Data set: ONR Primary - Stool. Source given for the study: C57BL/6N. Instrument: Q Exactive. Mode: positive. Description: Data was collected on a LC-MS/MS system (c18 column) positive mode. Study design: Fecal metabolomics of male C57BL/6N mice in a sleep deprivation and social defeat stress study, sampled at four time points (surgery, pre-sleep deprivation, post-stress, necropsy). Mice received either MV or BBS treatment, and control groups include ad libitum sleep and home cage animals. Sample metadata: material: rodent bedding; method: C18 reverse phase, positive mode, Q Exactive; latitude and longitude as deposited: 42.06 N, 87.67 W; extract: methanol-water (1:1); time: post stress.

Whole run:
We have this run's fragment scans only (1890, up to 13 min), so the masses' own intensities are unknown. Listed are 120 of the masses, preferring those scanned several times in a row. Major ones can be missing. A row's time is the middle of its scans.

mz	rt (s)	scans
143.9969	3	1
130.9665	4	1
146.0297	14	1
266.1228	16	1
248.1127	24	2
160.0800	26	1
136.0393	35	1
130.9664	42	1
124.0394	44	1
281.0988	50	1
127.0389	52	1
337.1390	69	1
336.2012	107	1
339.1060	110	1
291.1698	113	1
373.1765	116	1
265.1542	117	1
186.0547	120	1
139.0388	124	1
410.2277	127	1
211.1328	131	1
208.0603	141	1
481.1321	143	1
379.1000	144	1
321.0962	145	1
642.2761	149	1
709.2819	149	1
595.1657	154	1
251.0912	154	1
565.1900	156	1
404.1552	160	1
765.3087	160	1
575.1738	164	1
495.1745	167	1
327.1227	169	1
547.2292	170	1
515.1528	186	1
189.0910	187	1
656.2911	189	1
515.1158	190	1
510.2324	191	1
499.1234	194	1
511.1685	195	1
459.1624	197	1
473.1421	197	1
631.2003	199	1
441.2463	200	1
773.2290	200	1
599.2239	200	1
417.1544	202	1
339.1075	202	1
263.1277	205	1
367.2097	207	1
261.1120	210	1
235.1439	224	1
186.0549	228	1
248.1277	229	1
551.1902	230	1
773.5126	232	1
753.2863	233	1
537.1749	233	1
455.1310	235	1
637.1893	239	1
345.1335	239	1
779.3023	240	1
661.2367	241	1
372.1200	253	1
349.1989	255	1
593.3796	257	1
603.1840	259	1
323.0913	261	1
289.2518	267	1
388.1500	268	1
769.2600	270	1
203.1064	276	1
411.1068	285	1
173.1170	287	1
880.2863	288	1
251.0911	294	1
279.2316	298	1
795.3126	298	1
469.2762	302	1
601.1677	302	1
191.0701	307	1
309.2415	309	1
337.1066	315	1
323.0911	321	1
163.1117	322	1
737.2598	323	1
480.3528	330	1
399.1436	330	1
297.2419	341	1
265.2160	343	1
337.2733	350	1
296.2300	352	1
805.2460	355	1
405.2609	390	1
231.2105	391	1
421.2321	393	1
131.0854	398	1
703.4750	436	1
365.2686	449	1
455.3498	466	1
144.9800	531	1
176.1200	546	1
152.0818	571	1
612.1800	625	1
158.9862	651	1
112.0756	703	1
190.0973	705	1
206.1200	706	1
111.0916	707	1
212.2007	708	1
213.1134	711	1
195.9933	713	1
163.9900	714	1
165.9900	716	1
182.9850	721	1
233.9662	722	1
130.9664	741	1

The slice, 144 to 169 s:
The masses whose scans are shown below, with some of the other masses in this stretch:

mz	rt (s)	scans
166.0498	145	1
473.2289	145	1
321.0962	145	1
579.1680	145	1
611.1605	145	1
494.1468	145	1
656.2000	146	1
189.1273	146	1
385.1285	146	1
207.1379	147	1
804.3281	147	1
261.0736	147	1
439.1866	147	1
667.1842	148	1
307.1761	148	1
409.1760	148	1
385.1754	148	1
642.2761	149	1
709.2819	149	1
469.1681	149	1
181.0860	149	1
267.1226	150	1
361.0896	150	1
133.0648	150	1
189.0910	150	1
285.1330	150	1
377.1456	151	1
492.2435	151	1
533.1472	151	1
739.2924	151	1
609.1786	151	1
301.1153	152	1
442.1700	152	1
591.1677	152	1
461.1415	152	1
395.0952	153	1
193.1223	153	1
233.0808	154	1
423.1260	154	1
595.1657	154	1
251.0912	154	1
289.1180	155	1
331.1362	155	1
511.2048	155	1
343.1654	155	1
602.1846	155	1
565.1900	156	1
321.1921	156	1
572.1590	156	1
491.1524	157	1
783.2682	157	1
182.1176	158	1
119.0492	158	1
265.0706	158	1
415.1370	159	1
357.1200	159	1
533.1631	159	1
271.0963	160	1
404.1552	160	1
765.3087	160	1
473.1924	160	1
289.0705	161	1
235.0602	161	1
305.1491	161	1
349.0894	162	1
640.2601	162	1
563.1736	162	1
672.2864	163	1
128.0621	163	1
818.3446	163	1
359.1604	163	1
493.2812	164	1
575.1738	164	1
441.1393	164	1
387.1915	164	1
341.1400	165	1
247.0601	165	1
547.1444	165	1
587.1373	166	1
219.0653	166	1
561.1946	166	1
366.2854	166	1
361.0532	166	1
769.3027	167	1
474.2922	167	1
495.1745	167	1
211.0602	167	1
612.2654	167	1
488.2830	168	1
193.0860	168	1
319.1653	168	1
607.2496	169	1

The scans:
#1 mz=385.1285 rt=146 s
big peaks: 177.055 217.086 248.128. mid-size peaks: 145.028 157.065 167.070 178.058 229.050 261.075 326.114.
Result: C21H21O7+; most likely C21H20O7 as [M+H]+. No structure assigned. (p = 0.75).
Peak formulas, by exact mass: 145.028 = C9H5O2+ | 157.065 = C11H9O+ | 167.070 = C9H11O3+ | 177.055 = C10H9O3+ | 217.086 = C13H13O3+ (C8H8O4 lost) | 229.050 = C13H9O4+ (C8H12O3 lost) | 261.075 = C14H13O5+ (C7H8O2 lost) | 326.114 = C19H18O5+•

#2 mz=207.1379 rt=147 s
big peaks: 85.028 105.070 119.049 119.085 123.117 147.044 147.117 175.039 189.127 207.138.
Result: Ion formula C13H19O2+; adduct and structure open. (p = 0.99).
Peak formulas, by exact mass: 85.028 = C4H5O2+ (C9H14 lost) | 105.070 = C8H9+ (C5H10O2 lost) | 119.049 = C8H7O+ (C5H12O lost) | 119.085 = C9H11+ (C4H8O2 lost) | 123.117 = C9H15+ (C4H4O2 lost) | 147.117 = C11H15+ (C2H4O2 lost) | 189.127 = C13H17O+ (H2O lost) | 207.138 = precursor

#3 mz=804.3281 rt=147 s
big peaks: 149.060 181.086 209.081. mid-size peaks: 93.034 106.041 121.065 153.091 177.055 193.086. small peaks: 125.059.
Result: Low-mass fragments fit 153.091 C9H13O2+, 121.065 C8H9O+, 93.034 C6H5O+.

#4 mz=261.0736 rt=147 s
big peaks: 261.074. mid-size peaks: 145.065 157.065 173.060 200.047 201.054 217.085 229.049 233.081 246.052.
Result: Best ion formula, uncertain: C12H14NaO5+. Another ion of the same compound would help confirm this.

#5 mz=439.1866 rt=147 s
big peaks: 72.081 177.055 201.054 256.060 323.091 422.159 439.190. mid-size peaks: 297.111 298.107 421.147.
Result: Formula candidates: C24H27N2O6+, score 0.84; C22H29ClN4NaO2+, score 0.09. If C24H27N2O6+: fragment formulas: 422.159 C24H24NO6+, 323.091 C19H15O5+, 298.107 C17H16NO4+, 297.111 C18H17O4+, 256.060 C14H10NO4+, 201.054 C12H9O3+, 177.055 C10H9O3+, 72.081 C4H10N+.

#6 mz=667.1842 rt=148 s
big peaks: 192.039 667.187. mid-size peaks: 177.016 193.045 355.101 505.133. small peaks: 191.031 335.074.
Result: C28H36NaO17+; most likely C28H36O17 as [M+Na]+. No structure assigned. (p = 0.98).
Peak formulas, by exact mass: 177.016 = C7H6NaO4+ | 191.031 = C8H8NaO4+ | 192.039 = C8H9NaO4+• | 335.074 = C14H16NaO8+ | 355.101 = C14H20NaO9+ | 667.187 = precursor

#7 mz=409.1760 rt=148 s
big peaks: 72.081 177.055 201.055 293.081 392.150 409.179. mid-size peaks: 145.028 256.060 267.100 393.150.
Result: Precursor loses NH3 to 392.150. Formula candidates: C23H25N2O5+, score 0.86. If C23H25N2O5+: fragments: 392.150 C23H22NO5+, 293.081 C18H13O4+, 256.060 C14H10NO4+, 201.055 C12H9O3+, 177.055 C10H9O3+, 145.028 C9H5O2+, 72.081 C4H10N+.

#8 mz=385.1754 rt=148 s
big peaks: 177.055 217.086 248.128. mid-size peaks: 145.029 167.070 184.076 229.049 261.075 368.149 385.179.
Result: C21H25N2O5+; most likely C21H24N2O5 as [M+H]+. No structure assigned. (p = 0.82).
Peak formulas, by exact mass: 145.029 = C9H5O2+ | 167.070 = C9H11O3+ | 177.055 = C10H9O3+ | 184.076 = C12H10NO+ | 217.086 = C13H13O3+ (C8H12N2O2 lost) | 229.049 = C13H9O4+ (C8H16N2O lost) | 248.128 = C14H18NO3+ (C7H7NO2 lost) | 261.075 = C14H13O5+ (C7H12N2 lost) | 368.149 = C21H22NO5+ (NH3 lost) | 385.179 = precursor

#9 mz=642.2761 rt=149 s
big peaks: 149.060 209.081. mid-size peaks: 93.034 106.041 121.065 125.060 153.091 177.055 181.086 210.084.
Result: C30H44NO14+; most likely C30H40O14 as [M+NH4]+. No structure assigned. (p = 0.89).
Peak formulas, by exact mass: 93.034 = C6H5O+ | 121.065 = C8H9O+ | 125.060 = C7H9O2+ | 149.060 = C9H9O2+ | 153.091 = C9H13O2+ | 177.055 = C10H9O3+ | 181.086 = C10H13O3+ | 209.081 = C11H13O4+

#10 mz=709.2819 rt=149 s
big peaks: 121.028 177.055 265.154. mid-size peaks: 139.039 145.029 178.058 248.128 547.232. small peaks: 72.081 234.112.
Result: Low-mass fragments fit 139.039 C7H7O3+. Formula candidates: C33H45N2O15+, score 0.12.

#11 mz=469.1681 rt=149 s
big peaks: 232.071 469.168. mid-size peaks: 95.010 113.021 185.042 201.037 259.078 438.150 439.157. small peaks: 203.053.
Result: [M+Na]+ of C20H30O11; a weak lead is COc1cc(C=CCO)cc(OC)c1OC(CO)COC1OC(CO)C(O)C(O)C1O or something close to it. (p = 0.66).
Peak formulas, by exact mass: 95.010 = C3H4NaO2+ | 113.021 = C3H6NaO3+ | 185.042 = C6H10NaO5+ | 201.037 = C6H10NaO6+ | 203.053 = C6H12NaO6+ | 232.071 = C11H13NaO4+• | 259.078 = C9H16NaO7+ | 438.150 = C19H27NaO10+• | 439.157 = C19H28NaO10+ (CH2O lost) | 469.168 = precursor

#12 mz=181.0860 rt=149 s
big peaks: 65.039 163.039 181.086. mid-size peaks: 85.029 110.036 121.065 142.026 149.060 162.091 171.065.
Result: Ion formula C10H13O3+; adduct and structure open. (p = 0.99).
Peak formulas, by exact mass: 65.039 = C5H5+ (C5H8O3 lost) | 85.029 = C4H5O2+ (C6H8O lost) | 110.036 = C6H6O2+• | 121.065 = C8H9O+ (C2H4O2 lost) | 149.060 = C9H9O2+ (CH4O lost) | 181.086 = precursor

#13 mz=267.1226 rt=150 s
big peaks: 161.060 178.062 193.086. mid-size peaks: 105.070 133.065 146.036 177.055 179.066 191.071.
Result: Ion formula C14H19O5+; adduct and structure open. (p = 0.99).
Peak formulas, by exact mass: 105.070 = C8H9+ (C6H10O5 lost) | 133.065 = C9H9O+ (C5H10O4 lost) | 161.060 = C10H9O2+ (C4H10O3 lost) | 177.055 = C10H9O3+ (C4H10O2 lost) | 178.062 = C10H10O3+• | 191.071 = C11H11O3+ (C3H8O2 lost) | 193.086 = C11H13O3+ (C3H6O2 lost)

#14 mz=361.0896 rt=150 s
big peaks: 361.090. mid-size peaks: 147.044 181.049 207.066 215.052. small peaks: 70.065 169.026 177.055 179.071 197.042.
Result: The ion at 181.049 would be the monomer if this is a proton-bound dimer. Low-mass fragments fit 70.065 C4H8N+.

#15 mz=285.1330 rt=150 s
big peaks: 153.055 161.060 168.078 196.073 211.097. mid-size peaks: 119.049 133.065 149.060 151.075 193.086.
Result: C14H21O6+; most likely C14H20O6 as [M+H]+. No structure assigned. (p = 0.90).
Peak formulas, by exact mass: 119.049 = C8H7O+ (C6H14O5 lost) | 133.065 = C9H9O+ (C5H12O5 lost) | 149.060 = C9H9O2+ (C5H12O4 lost) | 151.075 = C9H11O2+ (C5H10O4 lost) | 153.055 = C8H9O3+ (C6H12O3 lost) | 168.078 = C9H12O3+• | 193.086 = C11H13O3+ (C3H8O3 lost) | 196.073 = C10H12O4+• | 211.097 = C11H15O4+ (C3H6O2 lost)

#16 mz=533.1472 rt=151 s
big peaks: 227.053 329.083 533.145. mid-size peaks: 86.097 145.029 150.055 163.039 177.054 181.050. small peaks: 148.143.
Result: C20H30NaO15+; most likely C20H30O15 as [M+Na]+. No structure assigned. (p = 0.72).
Possible structures for C20H30O15 [M+Na]+ (probability): CC(=O)OCC1OC(OC2(COC(C)=O)OC(CO)C(O)C2O)C(OC(C)=O)C(O)C1OC(C)=O: 6% | CC(=O)OCC1OC(OC2(COC(C)=O)OC(CO)C(O)C2O)C(OC(C)=O)C(OC(C)=O)C1O: 5% | not listed: 89%
Peak formulas, by exact mass: 145.029 = C9H5O2+ | 163.039 = C9H7O3+ | 177.054 = C10H9O3+ | 181.050 = C9H9O4+ | 227.053 = C8H12NaO6+ | 329.083 = C12H18NaO9+ | 533.145 = precursor

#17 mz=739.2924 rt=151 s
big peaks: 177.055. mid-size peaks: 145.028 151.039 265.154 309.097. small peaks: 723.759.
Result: Formula candidates: C34H47N2O16+, score 0.25.

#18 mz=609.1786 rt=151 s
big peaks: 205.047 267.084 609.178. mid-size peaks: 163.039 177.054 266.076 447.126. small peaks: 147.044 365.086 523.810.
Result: C26H34NaO15+; most likely C26H34O15 as [M+Na]+. No structure assigned. (p = 0.94).
Possible structures for C26H34O15 [M+Na]+ (probability): COc1cc(C(=O)OCC2OC(OC(CO)C(O)c3cc(OC)c(O)c(OC)c3)C(O)C(O)C2O)cc(OC)c1O: 22% | COc1cc(C(=O)OCC2OC(Oc3c(OC)cc(C(O)C(O)CO)cc3OC)C(O)C(O)C2O)cc(OC)c1O (in silico): 15% | not listed: 63%
Peak formulas, by exact mass: 147.044 = C9H7O2+ | 163.039 = C9H7O3+ | 177.054 = C10H9O3+ | 205.047 = C9H10NaO4+ | 267.084 = C11H16NaO6+ | 365.086 = C17H17O9+ | 447.126 = C20H24NaO10+ (C6H10O5 lost) | 609.178 = precursor

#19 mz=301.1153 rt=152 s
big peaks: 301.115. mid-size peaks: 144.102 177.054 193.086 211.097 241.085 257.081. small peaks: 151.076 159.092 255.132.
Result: Low-mass fragments fit 159.092 C10H11N2+, 151.076 C9H11O2+, 144.102 C7H14NO2+.

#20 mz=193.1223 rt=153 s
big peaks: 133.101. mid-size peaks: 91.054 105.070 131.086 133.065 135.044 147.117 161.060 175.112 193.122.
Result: Ion formula C12H17O2+; adduct and structure open. (p = 1.00).
Peak formulas, by exact mass: 91.054 = C7H7+ (C5H10O2 lost) | 105.070 = C8H9+ (C4H8O2 lost) | 131.086 = C10H11+ (C2H6O2 lost) | 133.065 = C9H9O+ (C3H8O lost) | 133.101 = C10H13+ (C2H4O2 lost) | 135.044 = C8H7O2+ (C4H10 lost) | 147.117 = C11H15+ (CH2O2 lost) | 175.112 = C12H15O+ (H2O lost) | 193.122 = precursor

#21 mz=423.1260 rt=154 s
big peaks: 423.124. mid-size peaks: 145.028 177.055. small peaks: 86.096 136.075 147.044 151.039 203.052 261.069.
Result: Low-mass fragments fit 136.075 C8H10NO+.

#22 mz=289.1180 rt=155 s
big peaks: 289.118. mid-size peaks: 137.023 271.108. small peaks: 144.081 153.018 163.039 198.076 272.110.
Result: Ion formula C15H17N2O4+; adduct and structure open. (p = 0.99).
Peak formulas, by exact mass: 137.023 = C7H5O3+ (C8H12N2O lost) | 144.081 = C10H10N+ (C5H7NO4 lost) | 153.018 = C7H5O4+ (C8H12N2 lost) | 163.039 = C9H7O3+ (C6H10N2O lost) | 198.076 = C9H12NO4+ (C6H5N lost) | 271.108 = C15H15N2O3+ (H2O lost) | 289.118 = precursor

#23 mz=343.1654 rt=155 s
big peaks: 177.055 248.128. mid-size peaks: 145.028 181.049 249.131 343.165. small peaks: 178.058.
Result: C19H23N2O4+; most likely C19H22N2O4 as [M+H]+. No structure assigned. (p = 0.95).
Peak formulas, by exact mass: 145.028 = C9H5O2+ (C10H18N2O2 lost) | 177.055 = C10H9O3+ (C9H14N2O lost) | 181.049 = C9H9O4+ (C10H14N2 lost) | 248.128 = C14H18NO3+ (C5H5NO lost) | 343.165 = precursor

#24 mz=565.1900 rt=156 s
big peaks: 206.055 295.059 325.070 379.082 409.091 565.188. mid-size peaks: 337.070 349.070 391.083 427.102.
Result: Not annotated.

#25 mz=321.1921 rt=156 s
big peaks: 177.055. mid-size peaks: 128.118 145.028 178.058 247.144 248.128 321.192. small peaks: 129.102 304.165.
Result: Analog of Feruloyl agmatine (COc1cc(C=CC(=O)NCCCCN=C(N)N)ccc1O); mass difference +14.0157, +CH2. That gives C16H24N4O3 ([M+H]+). The scaffold is a hypothesis.
Peak formulas, by exact mass: 128.118 = C6H14N3+ (C10H11NO3 lost) | 129.102 = C6H13N2O+ (C10H12N2O2 lost) | 145.028 = C9H5O2+ (C7H20N4O lost) | 177.055 = C10H9O3+ (C6H16N4 lost) | 247.144 = C14H19N2O2+ (C2H6N2O lost) | 248.128 = C14H18NO3+ (C2H7N3 lost) | 304.165 = C16H22N3O3+ (NH3 lost) | 321.192 = precursor

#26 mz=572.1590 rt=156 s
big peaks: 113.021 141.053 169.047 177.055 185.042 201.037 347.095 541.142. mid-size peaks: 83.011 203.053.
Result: Best ion formula, uncertain: C22H31NNaO15+. (p = 0.64).
Peak formulas, by exact mass: 83.011 = C2H4NaO2+ | 113.021 = C3H6NaO3+ | 141.053 = C5H10NaO3+ | 169.047 = C6H10NaO4+ | 177.055 = C10H9O3+ | 185.042 = C6H10NaO5+ | 201.037 = C6H10NaO6+ | 203.053 = C6H12NaO6+ | 347.095 = C12H20NaO10+ | 541.142 = C21H28NNaO14+•

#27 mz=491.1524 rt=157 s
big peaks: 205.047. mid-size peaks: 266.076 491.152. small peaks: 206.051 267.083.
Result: C22H28NaO11+; most likely C22H28O11 as [M+Na]+. No structure assigned. (p = 0.98).
Possible structures for C22H28O11 [M+Na]+ (probability): COc1cc(C(=O)C(CO)Oc2c(OC)cc(C(O)C(O)CO)cc2OC)cc(OC)c1O (in silico): 19% | not listed: 81%
Peak formulas, by exact mass: 205.047 = C9H10NaO4+ | 266.076 = C11H15NaO6+• | 267.083 = C11H16NaO6+ | 491.152 = precursor

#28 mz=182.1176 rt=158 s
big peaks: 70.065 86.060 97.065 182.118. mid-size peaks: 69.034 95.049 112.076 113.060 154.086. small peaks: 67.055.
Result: Ion formula C10H16NO2+; adduct and structure open. (p = 0.98).
Peak formulas, by exact mass: 67.055 = C5H7+ (C5H9NO2 lost) | 69.034 = C4H5O+ (C6H11NO lost) | 70.065 = C4H8N+ (C6H8O2 lost) | 86.060 = C4H8NO+ (C6H8O lost) | 95.049 = C6H7O+ (C4H9NO lost) | 97.065 = C6H9O+ (C4H7NO lost) | 112.076 = C6H10NO+ (C4H6O lost) | 113.060 = C6H9O2+ (C4H7N lost) | 154.086 = C8H12NO2+ (C2H4 lost) | 182.118 = precursor

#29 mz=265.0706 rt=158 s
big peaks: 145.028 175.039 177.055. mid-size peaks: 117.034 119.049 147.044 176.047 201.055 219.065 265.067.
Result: Ion formula C13H13O6+; adduct and structure open. (p = 0.99).
Peak formulas, by exact mass: 117.034 = C8H5O+ (C5H8O5 lost) | 119.049 = C8H7O+ (C5H6O5 lost) | 145.028 = C9H5O2+ (C4H8O4 lost) | 147.044 = C9H7O2+ (C4H6O4 lost) | 175.039 = C10H7O3+ (C3H6O3 lost) | 177.055 = C10H9O3+ (C3H4O3 lost) | 201.055 = C12H9O3+ (CH2O2 + H2O lost) | 219.065 = C12H11O4+ (CH2O2 lost)

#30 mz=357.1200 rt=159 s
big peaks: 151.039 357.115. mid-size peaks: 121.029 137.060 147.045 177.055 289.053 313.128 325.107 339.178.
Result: No annotation.

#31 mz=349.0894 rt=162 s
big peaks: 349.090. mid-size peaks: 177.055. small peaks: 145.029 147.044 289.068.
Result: C15H18NaO8+; most likely C15H18O8 as [M+Na]+. No structure assigned. (p = 0.82).
Possible structures for C15H18O8 [M+Na]+ (probability): 5-O-(trans-feruloyl)-arabinofuranose, COc1cc(C=CC(=O)OCC2OC(O)C(O)C2O)ccc1O: 35% | COc1cc(C=CC(=O)OC(C(O)C=O)C(O)CO)ccc1O: 6% | p-Coumaroyl-glucose, O=C(C=Cc1ccc(O)cc1)C(=O)C(O)C(O)C(O)C(O)CO: 6% | O=CC(O)C(O)C(O)C(O)COC(=O)C=Cc1ccc(O)cc1: 3% | not listed: 50%
Peak formulas, by exact mass: 145.029 = C9H5O2+ | 147.044 = C9H7O2+ | 177.055 = C10H9O3+ (C5H9NaO5 lost) | 289.068 = C13H14NaO6+ (C2H4O2 lost) | 349.090 = precursor

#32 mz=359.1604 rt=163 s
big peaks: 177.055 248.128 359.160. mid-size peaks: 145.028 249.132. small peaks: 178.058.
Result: Formula candidates: C19H23N2O5+, score 0.72. The first would be C19H22N2O5 as [M+H]+. If C19H23N2O5+: assigned product ions: 248.128 C14H18NO3+, 177.055 C10H9O3+, 145.028 C9H5O2+.

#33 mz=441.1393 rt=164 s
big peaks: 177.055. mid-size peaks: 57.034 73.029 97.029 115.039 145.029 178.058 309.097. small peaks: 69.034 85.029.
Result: Best ion formula, uncertain: C20H25O11+. (p = 0.83).
Peak formulas, by exact mass: 57.034 = C3H5O+ | 69.034 = C4H5O+ | 73.029 = C3H5O2+ | 85.029 = C4H5O2+ | 97.029 = C5H5O2+ | 115.039 = C5H7O3+ | 145.029 = C9H5O2+ | 177.055 = C10H9O3+ | 309.097 = C15H17O7+ (C5H8O4 lost)

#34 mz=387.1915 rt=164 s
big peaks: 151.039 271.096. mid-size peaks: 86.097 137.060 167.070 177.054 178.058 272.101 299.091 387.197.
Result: C21H27N2O5+; most likely C21H26N2O5 as [M+H]+. No structure assigned. (p = 0.71).
Peak formulas, by exact mass: 86.097 = C5H12N+ | 137.060 = C8H9O2+ | 151.039 = C8H7O3+ | 167.070 = C9H11O3+ | 177.054 = C10H9O3+ | 271.096 = C16H15O4+ (C5H12N2O lost) | 299.091 = C17H15O5+ (C4H12N2 lost)

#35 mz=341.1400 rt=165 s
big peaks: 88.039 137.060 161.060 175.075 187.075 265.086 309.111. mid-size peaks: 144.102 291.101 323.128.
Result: Low-mass fragments fit 137.060 C8H9O2+, 88.039 C3H6NO2+.

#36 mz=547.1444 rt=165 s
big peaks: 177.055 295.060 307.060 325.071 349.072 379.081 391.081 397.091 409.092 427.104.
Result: No confident match or formula.

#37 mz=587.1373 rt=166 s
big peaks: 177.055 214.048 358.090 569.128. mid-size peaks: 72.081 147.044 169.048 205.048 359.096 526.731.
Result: Best ion formula, uncertain: C26H28NaO14+. (p = 0.61).
Peak formulas, by exact mass: 147.044 = C9H7O2+ | 169.048 = C6H10NaO4+ | 177.055 = C10H9O3+ | 214.048 = C9H10O6+• | 358.090 = C15H18O10+• | 569.128 = C26H26NaO13+ (H2O lost)

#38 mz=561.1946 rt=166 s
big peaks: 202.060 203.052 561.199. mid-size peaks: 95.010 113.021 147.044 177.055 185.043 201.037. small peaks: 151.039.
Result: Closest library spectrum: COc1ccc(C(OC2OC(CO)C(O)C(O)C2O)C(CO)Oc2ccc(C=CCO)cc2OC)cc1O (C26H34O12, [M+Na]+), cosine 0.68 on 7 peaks; too weak to name it.

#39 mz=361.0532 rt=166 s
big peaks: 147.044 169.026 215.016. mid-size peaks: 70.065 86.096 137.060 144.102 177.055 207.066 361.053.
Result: Low-mass fragments fit 144.102 C7H14NO2+, 137.060 C8H9O2+, 86.096 C5H12N+, 70.065 C4H8N+.

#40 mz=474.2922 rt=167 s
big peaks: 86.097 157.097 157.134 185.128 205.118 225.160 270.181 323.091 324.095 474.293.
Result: C21H40N5O7+; most likely C21H39N5O7 as [M+H]+. No structure assigned. (p = 0.80).
Peak formulas, by exact mass: 86.097 = C5H12N+ | 157.097 = C7H13N2O2+ | 157.134 = C8H17N2O+ | 185.128 = C9H17N2O2+ | 205.118 = C8H17N2O4+ | 225.160 = C12H21N2O2+ | 270.181 = C13H24N3O3+ | 474.293 = precursor

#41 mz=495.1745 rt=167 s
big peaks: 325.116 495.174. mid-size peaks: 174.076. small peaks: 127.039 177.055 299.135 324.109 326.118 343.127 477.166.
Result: Low-mass fragments fit 174.076 C7H12NO4+. Formula candidates: C18H31N4O10S+, score 0.15; C26H27N2O8+, score 0.11.

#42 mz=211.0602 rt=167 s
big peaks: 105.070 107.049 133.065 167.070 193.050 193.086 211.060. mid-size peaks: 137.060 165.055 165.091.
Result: Ion formula C10H11O5+; adduct and structure open. (p = 0.99).
Peak formulas, by exact mass: 105.070 = C8H9+ (C2H2O5 lost) | 107.049 = C7H7O+ (C3H4O4 lost) | 133.065 = C9H9O+ (CH2O4 lost) | 137.060 = C8H9O2+ (C2H2O3 lost) | 165.055 = C9H9O3+ (CH2O2 lost) | 167.070 = C9H11O3+ (CO2 lost) | 193.050 = C10H9O4+ (H2O lost) | 211.060 = precursor

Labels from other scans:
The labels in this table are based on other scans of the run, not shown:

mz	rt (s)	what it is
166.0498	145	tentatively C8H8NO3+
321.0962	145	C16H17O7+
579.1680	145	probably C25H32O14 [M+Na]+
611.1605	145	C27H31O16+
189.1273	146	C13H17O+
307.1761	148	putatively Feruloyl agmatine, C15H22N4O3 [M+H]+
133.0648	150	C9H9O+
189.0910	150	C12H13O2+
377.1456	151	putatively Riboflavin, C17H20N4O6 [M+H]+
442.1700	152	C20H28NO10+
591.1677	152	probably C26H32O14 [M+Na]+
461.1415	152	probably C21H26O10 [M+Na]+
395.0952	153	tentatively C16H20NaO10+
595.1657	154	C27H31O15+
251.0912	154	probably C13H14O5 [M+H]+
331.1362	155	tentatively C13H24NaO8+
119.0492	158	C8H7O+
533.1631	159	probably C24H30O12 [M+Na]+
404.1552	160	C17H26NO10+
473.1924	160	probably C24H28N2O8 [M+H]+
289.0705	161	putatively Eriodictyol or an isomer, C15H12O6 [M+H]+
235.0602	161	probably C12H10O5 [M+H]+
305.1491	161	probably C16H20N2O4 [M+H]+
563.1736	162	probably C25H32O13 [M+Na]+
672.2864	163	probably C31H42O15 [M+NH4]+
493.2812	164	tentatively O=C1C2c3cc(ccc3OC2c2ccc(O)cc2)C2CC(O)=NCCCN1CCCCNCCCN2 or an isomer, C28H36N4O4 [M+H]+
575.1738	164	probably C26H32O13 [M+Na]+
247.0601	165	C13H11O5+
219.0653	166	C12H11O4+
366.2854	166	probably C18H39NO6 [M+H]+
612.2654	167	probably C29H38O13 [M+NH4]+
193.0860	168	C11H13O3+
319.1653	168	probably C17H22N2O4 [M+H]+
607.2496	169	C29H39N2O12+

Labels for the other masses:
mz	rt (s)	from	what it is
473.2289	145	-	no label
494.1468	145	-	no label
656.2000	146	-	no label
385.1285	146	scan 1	probably C21H20O7 [M+H]+
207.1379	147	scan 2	C13H19O2+
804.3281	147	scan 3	no label
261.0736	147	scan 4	tentatively C12H14NaO5+
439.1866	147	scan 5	no label
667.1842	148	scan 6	probably C28H36O17 [M+Na]+
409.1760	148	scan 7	no label
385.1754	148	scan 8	probably C21H24N2O5 [M+H]+
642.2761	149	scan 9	probably C30H40O14 [M+NH4]+
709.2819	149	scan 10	no label
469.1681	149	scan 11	tentatively COc1cc(C=CCO)cc(OC)c1OC(CO)COC1OC(CO)C(O)C(O)C1O or an isomer, C20H30O11 [M+Na]+
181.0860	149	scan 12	C10H13O3+
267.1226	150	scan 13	C14H19O5+
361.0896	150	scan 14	no label
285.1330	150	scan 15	probably C14H20O6 [M+H]+
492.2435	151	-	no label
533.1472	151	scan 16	probably C20H30O15 [M+Na]+
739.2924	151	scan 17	no label
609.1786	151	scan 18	probably C26H34O15 [M+Na]+
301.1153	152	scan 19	no label
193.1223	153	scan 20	C12H17O2+
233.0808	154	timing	probably [M+H-H2O]+ of the molecule that gives 251.0912 (C13H14O5)
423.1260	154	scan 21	no label
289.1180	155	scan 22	C15H17N2O4+
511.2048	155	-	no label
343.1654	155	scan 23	probably C19H22N2O4 [M+H]+
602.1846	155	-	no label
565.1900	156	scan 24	no label
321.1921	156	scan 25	probably C16H24N4O3 [M+H]+
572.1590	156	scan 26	tentatively C22H31NNaO15+
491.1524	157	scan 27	probably C22H28O11 [M+Na]+
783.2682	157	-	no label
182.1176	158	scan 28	C10H16NO2+
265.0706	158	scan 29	C13H13O6+
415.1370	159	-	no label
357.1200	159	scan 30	no label
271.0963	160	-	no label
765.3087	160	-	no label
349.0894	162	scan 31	probably C15H18O8 [M+Na]+
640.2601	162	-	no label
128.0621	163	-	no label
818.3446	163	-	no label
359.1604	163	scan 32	no label
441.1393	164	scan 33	tentatively C20H25O11+
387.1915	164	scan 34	probably C21H26N2O5 [M+H]+
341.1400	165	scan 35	no label
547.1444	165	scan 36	no label
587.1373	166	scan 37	tentatively C26H28NaO14+
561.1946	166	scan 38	no label
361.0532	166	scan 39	no label
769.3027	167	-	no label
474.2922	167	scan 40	probably C21H39N5O7 [M+H]+
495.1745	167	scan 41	no label
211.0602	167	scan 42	C10H11O5+
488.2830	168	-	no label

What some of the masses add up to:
- At 154 s, 2 masses probably come from one molecule, C13H14O5: 251.0912 [M+H]+ and 233.0808 [M+H-H2O]+.